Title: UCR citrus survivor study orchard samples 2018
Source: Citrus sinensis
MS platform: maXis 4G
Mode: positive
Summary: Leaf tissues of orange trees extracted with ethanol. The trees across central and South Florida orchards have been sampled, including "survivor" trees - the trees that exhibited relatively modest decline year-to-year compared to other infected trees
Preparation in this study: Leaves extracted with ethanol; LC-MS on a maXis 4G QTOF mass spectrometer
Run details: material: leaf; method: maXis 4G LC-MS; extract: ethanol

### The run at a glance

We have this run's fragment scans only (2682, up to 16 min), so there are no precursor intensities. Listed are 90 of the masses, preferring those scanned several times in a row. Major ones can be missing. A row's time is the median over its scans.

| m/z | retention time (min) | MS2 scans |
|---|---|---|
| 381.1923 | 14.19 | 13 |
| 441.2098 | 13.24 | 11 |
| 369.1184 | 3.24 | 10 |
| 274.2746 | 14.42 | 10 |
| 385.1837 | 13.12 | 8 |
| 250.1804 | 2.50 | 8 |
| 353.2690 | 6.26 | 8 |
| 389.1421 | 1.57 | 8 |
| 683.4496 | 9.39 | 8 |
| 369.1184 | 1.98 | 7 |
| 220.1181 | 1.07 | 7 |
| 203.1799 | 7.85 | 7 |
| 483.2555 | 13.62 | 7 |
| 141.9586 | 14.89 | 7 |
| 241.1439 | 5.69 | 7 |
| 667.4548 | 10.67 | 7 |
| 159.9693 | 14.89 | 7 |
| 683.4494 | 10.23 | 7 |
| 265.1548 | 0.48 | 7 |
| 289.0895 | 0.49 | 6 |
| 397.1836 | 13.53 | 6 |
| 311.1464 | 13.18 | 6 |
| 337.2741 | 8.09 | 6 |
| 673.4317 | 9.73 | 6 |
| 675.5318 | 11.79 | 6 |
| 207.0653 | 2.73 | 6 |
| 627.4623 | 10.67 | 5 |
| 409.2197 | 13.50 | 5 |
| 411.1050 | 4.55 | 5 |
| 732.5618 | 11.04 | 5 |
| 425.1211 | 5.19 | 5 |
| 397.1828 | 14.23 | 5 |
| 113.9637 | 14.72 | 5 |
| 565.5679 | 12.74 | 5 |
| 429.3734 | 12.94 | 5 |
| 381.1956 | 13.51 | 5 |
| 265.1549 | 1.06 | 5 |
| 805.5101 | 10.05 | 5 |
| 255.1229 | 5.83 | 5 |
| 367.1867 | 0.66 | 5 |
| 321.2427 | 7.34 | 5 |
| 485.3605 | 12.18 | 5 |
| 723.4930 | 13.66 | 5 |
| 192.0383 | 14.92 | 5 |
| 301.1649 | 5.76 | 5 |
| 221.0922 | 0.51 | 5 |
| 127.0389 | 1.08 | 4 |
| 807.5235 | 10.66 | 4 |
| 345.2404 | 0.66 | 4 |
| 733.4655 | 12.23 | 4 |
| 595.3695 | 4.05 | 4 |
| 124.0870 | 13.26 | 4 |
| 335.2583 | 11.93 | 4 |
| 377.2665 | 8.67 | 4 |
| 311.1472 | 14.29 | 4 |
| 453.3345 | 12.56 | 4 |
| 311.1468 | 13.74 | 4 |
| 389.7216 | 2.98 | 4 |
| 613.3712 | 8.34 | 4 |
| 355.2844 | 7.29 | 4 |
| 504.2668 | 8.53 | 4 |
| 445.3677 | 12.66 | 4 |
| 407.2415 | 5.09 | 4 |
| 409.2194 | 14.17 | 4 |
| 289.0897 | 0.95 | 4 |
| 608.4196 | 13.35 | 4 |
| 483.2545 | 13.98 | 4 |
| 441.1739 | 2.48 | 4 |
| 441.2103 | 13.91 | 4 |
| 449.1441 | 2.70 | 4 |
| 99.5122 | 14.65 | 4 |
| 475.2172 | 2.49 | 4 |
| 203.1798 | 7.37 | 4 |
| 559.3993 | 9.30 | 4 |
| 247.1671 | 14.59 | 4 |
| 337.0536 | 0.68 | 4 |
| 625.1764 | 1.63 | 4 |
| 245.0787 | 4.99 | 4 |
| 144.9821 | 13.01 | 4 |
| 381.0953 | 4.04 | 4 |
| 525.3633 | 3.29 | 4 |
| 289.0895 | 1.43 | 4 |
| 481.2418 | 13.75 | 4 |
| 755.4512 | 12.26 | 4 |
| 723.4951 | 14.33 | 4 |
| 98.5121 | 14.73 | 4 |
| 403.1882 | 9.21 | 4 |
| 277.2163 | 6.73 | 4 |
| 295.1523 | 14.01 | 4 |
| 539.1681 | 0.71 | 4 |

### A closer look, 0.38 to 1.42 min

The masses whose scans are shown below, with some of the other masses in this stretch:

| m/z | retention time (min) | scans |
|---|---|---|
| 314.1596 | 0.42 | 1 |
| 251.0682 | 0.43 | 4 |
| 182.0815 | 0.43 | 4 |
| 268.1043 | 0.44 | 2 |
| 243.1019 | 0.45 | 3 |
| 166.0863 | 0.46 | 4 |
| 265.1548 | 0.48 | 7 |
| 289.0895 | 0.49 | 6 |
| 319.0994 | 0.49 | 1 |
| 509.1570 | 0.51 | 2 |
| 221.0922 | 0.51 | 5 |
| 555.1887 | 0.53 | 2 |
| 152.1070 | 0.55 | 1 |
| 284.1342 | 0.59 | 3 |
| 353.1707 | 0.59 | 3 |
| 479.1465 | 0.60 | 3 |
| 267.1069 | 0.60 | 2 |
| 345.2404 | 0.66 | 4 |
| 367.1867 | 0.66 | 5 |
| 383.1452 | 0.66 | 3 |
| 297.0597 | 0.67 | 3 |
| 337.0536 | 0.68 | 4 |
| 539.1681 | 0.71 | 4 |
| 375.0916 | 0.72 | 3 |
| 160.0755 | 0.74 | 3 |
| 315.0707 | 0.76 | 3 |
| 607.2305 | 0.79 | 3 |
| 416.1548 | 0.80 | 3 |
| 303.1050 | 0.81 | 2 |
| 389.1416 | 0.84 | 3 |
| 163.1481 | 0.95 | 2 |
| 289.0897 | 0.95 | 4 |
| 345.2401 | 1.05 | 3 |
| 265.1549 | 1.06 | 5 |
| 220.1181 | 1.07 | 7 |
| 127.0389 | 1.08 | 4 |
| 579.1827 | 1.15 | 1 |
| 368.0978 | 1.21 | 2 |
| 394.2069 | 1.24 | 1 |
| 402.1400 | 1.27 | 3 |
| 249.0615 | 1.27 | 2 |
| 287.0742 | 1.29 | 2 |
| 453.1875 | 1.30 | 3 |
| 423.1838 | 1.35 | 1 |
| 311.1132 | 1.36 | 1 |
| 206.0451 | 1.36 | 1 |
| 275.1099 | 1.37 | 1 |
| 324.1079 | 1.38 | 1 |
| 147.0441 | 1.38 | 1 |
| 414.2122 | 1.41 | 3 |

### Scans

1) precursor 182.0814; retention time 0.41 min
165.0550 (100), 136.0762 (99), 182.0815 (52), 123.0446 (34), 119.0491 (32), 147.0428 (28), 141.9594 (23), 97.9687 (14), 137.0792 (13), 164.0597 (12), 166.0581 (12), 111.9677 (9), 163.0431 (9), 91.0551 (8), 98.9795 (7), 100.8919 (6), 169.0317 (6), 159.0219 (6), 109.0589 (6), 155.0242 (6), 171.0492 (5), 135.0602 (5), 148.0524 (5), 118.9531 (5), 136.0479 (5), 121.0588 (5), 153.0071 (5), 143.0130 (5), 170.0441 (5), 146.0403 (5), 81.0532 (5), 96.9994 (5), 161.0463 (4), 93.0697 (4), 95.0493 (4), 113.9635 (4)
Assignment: Precursor loses NH3 to 165.0550, CH2O2 to 136.0762. Low-mass fragments fit 136.0762 C8H10NO+. Possible markers: 136.0762 (tyrosine immonium).

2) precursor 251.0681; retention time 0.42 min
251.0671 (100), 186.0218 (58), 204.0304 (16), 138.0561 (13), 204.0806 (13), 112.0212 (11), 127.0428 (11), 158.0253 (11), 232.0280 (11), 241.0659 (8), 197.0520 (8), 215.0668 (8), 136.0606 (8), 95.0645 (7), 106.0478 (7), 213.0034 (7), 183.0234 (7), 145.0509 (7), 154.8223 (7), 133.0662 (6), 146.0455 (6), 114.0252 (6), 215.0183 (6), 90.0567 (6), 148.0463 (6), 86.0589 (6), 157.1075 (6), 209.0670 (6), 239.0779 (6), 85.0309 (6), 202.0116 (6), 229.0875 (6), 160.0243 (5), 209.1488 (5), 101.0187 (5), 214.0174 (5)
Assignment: Low-mass fragments fit 145.0509 C7H5N4+.

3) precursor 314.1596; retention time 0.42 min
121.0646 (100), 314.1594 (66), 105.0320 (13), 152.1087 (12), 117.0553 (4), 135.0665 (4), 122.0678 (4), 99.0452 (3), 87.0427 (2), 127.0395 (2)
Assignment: Ion formula C15H24NO6+; adduct and structure open. A better scan would help confirm this.
Annotated peaks: 117.0553 C5H9O3+ | 121.0646 C8H9O+ | 314.1594 C15H24NO6+ precursor

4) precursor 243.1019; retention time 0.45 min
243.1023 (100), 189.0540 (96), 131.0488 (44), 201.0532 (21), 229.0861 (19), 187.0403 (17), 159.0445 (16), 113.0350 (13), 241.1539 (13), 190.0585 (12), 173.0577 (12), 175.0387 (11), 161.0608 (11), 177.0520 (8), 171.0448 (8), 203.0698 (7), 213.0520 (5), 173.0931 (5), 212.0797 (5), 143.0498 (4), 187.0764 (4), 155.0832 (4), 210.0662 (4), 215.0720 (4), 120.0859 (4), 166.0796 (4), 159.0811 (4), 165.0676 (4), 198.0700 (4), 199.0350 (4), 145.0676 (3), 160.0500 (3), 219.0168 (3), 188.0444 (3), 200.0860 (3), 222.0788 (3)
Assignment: C15H15O3+; most likely C15H14O3 as [M+H]+. No structure assigned. Likely class: Coumarins and derivatives. A better scan would help confirm this.
Annotated peaks: 131.0488 C9H7O+ | 143.0498 C10H7O+ | 159.0445 C10H7O2+ | 171.0448 C11H7O2+ | 175.0387 C10H7O3+ | 189.0540 C11H9O3+ | 203.0698 C12H11O3+ | 229.0861 C14H13O3+ | 243.1023 C15H15O3+ precursor

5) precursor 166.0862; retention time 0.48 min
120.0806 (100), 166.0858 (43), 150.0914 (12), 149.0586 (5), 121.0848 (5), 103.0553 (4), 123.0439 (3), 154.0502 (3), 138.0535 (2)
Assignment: C9H12NO2+; most likely C9H11NO2 as [M+H]+. No structure assigned. A better scan would help confirm this.
Annotated peaks: 120.0806 C8H10N+ | 149.0586 C9H9O2+ | 166.0858 C9H12NO2+ precursor
Structure candidates, most likely first: Cinnamic acid, O=C(O)C=Cc1ccccc1 as [M+NH4]+ 0.09 | Phenylalanine, NC(Cc1ccccc1)C(=O)O as [M+H]+ 0.06 | none of these 0.85

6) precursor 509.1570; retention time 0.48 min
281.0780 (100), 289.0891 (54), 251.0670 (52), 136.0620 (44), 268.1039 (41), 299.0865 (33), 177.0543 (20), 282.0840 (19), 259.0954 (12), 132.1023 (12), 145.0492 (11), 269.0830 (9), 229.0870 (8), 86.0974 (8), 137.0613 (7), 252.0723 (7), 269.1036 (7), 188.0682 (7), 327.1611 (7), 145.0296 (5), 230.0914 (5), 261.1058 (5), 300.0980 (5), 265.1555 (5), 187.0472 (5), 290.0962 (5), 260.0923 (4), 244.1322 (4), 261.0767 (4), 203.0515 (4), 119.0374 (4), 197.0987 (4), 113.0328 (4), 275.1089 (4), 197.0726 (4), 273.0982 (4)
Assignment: Low-mass fragments fit 136.0620 C5H6N5+, 132.1023 C6H14NO2+. Possible markers: 136.0620 (protonated adenine).

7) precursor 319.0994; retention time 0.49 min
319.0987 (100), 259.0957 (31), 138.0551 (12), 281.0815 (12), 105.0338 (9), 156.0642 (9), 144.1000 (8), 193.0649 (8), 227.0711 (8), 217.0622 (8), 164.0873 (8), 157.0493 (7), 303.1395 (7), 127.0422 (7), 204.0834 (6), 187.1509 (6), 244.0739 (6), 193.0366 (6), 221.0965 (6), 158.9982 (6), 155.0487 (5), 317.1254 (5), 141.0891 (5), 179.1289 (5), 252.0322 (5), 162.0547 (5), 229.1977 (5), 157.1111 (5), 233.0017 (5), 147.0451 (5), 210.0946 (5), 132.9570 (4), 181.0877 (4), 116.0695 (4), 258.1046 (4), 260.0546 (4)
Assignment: Low-mass fragments fit 157.0493 C7H9O4+, 138.0551 C7H8NO2+.

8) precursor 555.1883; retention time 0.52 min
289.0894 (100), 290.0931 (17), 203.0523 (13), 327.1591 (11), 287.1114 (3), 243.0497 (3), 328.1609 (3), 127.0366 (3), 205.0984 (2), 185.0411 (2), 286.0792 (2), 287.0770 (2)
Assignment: Ion formula probably C20H36NaO16+.
Annotated peaks: 203.0523 C6H12NaO6+ | 289.0894 C10H18NaO8+

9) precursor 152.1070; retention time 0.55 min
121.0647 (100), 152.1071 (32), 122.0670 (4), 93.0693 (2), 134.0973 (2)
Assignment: Ion formula C9H14NO+; adduct and structure open.
Annotated peaks: 121.0647 C8H9O+ | 152.1071 C9H14NO+ precursor

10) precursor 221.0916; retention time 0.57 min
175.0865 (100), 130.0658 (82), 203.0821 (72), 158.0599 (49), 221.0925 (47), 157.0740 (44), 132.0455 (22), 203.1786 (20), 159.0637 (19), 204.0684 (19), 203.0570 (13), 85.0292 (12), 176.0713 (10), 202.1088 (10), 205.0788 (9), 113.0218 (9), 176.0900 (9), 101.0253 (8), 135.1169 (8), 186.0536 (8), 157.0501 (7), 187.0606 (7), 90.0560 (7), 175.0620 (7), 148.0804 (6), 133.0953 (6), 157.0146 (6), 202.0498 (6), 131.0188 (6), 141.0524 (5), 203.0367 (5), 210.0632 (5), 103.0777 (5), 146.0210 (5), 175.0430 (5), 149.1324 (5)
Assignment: C11H13N2O3+; most likely C11H12N2O3 as [M+H]+. No structure assigned.
Annotated peaks: 85.0292 C4H5O2+ | 130.0658 C9H8N+ | 158.0599 C10H8NO+ | 175.0865 C10H11N2O+ | 176.0713 C10H10NO2+ | 203.0570 C11H9NO3+• | 203.0821 C11H11N2O2+ | 221.0925 C11H13N2O3+ precursor
Structure candidates for C11H12N2O3 [M+H]+, most likely first: Oxindolylalanine, NC(CC1C(=O)Nc2ccccc21)C(=O)O 0.38 | 2-amino-3-(3-hydroxyindol-3-yl)propanoic acid, NC(CC1(O)C=Nc2ccccc21)C(=O)O 0.06 | O=CC1CC2(O)c3ccccc3NC2(O)N1 0.04 | none of these 0.52

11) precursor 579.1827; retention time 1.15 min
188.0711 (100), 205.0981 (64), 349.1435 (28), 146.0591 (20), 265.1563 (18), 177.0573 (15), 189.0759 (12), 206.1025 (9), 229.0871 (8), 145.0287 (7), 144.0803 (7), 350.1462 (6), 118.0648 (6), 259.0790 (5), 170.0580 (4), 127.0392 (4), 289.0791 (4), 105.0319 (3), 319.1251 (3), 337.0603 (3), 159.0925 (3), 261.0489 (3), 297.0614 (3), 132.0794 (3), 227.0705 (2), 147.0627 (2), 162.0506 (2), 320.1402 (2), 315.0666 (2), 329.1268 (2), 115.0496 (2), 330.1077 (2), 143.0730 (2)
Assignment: Low-mass fragments fit 144.0803 C10H10N+, 118.0648 C8H8N+.

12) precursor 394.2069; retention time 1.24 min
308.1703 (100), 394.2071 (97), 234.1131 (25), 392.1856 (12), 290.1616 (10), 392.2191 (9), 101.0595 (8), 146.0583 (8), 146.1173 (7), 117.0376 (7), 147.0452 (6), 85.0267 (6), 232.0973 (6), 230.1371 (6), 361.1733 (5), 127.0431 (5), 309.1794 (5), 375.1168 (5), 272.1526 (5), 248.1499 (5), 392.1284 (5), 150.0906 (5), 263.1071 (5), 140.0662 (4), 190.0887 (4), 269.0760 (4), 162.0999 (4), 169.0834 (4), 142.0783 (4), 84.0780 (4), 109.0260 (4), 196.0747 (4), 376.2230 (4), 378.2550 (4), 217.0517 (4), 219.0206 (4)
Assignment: Low-mass fragments fit 146.1173 C7H16NO2+, 101.0595 C5H9O2+.

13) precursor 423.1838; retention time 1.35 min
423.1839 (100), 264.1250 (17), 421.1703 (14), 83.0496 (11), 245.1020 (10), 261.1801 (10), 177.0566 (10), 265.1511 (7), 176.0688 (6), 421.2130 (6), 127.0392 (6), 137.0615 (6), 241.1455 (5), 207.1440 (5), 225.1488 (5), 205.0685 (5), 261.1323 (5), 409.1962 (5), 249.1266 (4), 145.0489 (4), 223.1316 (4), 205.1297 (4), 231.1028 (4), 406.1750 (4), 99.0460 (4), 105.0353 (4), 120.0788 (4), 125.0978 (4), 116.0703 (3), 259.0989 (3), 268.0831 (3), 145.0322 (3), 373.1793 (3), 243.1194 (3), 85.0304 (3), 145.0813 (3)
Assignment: Precursor loses C6H12O6 to 243.1194. Low-mass fragments fit 127.0392 C6H7O3+, 116.0703 C5H10NO2+, 83.0496 C5H7O+.

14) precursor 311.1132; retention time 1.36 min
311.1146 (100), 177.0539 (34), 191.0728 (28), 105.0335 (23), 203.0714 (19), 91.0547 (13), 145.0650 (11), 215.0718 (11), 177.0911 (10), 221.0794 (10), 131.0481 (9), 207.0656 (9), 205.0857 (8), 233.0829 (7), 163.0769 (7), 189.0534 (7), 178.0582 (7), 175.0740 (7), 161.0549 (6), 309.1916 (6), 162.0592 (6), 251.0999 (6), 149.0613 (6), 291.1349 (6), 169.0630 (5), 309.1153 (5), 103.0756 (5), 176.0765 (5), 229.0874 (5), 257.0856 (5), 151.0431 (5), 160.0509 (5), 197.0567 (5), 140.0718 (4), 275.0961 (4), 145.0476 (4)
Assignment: Precursor loses C6H10O5 to 149.0613. Low-mass fragments fit 103.0756 C5H11O2+, 91.0547 C7H7+. Possible markers: 91.0547 (benzyl or tropylium).

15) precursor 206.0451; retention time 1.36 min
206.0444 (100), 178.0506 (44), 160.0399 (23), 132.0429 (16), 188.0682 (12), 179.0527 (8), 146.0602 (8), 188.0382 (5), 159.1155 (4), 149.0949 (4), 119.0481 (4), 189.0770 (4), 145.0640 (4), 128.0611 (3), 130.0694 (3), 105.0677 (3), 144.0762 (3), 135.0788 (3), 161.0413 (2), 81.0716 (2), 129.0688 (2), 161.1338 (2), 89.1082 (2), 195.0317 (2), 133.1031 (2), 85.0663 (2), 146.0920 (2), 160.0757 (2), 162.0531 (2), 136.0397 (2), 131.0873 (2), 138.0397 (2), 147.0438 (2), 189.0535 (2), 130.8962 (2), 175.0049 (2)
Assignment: C10H8NO4+; most likely C10H7NO4 as [M+H]+. No structure assigned.
Annotated peaks: 119.0481 C8H7O+ | 160.0399 C9H6NO2+ | 178.0506 C9H8NO3+ | 206.0444 C10H8NO4+ precursor
Structure candidates for C10H7NO4 [M+H]+, most likely first: xanthurenic acid, O=C(O)c1cc(O)c2cccc(O)c2n1 0.26 | 6-hydroxykynurenic acid, O=C(O)c1cc(=O)c2cc(O)ccc2[nH]1 0.10 | none of these 0.64

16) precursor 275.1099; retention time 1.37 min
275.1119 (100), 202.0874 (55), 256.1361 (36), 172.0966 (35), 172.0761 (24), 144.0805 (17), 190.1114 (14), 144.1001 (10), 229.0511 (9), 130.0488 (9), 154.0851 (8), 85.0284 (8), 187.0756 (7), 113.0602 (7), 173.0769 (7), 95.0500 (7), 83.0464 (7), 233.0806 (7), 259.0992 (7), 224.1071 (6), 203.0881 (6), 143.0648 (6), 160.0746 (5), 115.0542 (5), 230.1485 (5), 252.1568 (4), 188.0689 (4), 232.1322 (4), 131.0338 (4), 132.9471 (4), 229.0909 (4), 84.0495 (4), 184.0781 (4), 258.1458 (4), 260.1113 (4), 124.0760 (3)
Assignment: Low-mass fragments fit 172.0966 C8H14NO3+, 124.0760 C7H10NO+, 115.0542 C9H7+, 85.0284 C4H5O2+.

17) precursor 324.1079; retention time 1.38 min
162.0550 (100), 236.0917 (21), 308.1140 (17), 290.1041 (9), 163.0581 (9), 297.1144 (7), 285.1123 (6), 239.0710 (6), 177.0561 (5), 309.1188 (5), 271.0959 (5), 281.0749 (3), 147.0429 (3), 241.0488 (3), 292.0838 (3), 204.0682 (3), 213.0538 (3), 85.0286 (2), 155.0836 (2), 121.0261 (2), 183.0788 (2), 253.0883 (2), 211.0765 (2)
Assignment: C15H18NO7+; most likely C15H17NO7 as [M+H]+. No structure assigned.
Annotated peaks: 162.0550 C9H8NO2+ | 236.0917 C12H14NO4+

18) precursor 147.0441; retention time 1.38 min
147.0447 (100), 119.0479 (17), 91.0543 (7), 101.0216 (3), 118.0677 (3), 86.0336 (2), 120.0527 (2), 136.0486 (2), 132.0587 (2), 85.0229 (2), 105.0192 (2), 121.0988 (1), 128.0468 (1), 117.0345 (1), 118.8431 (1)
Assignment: Ion formula C9H7O2+; adduct and structure open. A better scan would help confirm this.

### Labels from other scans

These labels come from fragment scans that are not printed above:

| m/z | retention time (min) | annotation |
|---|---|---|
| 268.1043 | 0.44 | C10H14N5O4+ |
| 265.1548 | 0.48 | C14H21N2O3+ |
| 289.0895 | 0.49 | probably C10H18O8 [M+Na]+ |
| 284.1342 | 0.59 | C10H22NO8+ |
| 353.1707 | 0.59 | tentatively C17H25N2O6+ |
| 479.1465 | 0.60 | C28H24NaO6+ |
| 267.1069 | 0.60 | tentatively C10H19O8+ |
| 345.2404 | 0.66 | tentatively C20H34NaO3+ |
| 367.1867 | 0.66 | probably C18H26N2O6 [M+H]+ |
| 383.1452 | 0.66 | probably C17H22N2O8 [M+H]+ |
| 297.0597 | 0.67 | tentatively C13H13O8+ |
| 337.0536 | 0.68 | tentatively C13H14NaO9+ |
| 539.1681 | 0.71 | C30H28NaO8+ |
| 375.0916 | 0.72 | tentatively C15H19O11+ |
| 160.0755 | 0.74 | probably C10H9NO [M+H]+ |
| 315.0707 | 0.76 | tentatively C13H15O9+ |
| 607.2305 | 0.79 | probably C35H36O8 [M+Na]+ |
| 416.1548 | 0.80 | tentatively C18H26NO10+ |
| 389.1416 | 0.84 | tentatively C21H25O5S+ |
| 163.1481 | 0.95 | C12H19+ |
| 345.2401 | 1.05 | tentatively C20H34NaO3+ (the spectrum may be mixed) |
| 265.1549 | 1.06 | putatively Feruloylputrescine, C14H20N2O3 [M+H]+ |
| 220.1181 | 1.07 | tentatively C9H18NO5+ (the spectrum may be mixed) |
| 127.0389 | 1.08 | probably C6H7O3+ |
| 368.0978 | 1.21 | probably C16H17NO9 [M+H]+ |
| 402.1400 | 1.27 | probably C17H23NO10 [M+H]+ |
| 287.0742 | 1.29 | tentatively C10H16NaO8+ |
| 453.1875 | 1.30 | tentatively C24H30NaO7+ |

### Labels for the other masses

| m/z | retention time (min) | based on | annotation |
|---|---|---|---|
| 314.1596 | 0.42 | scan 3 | probably C15H24NO6+ |
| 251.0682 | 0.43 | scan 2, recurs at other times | unassigned (perhaps background, or a peak's tail) |
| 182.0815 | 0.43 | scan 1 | unassigned |
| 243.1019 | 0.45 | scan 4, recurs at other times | probably C15H14O3 [M+H]+ (perhaps background, or a peak's tail) |
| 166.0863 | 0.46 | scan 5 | probably C9H11NO2 [M+H]+ |
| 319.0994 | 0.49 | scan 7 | unassigned |
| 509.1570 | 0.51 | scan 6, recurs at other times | unassigned (perhaps background, or a peak's tail) |
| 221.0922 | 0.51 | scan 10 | probably C11H12N2O3 [M+H]+ |
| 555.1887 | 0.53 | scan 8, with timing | probably [2M+Na]+ of the molecule that gives 289.0895 (C10H18O8) |
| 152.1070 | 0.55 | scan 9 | C9H14NO+ |
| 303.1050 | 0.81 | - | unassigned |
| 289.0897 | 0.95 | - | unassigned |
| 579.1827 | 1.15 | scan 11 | unassigned |
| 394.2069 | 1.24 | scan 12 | unassigned |
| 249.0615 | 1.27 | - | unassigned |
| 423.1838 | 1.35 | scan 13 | unassigned |
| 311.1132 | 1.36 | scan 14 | unassigned |
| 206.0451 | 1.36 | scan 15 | probably C10H7NO4 [M+H]+ |
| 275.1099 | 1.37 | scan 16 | unassigned |
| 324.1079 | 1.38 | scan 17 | probably C15H17NO7 [M+H]+ |
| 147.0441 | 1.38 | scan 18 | probably C9H7O2+ |
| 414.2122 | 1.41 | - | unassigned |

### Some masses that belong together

- At 0.49 min, 2 masses probably come from one molecule, C10H18O8: 289.0895 [M+Na]+ and 555.1887 [2M+Na]+.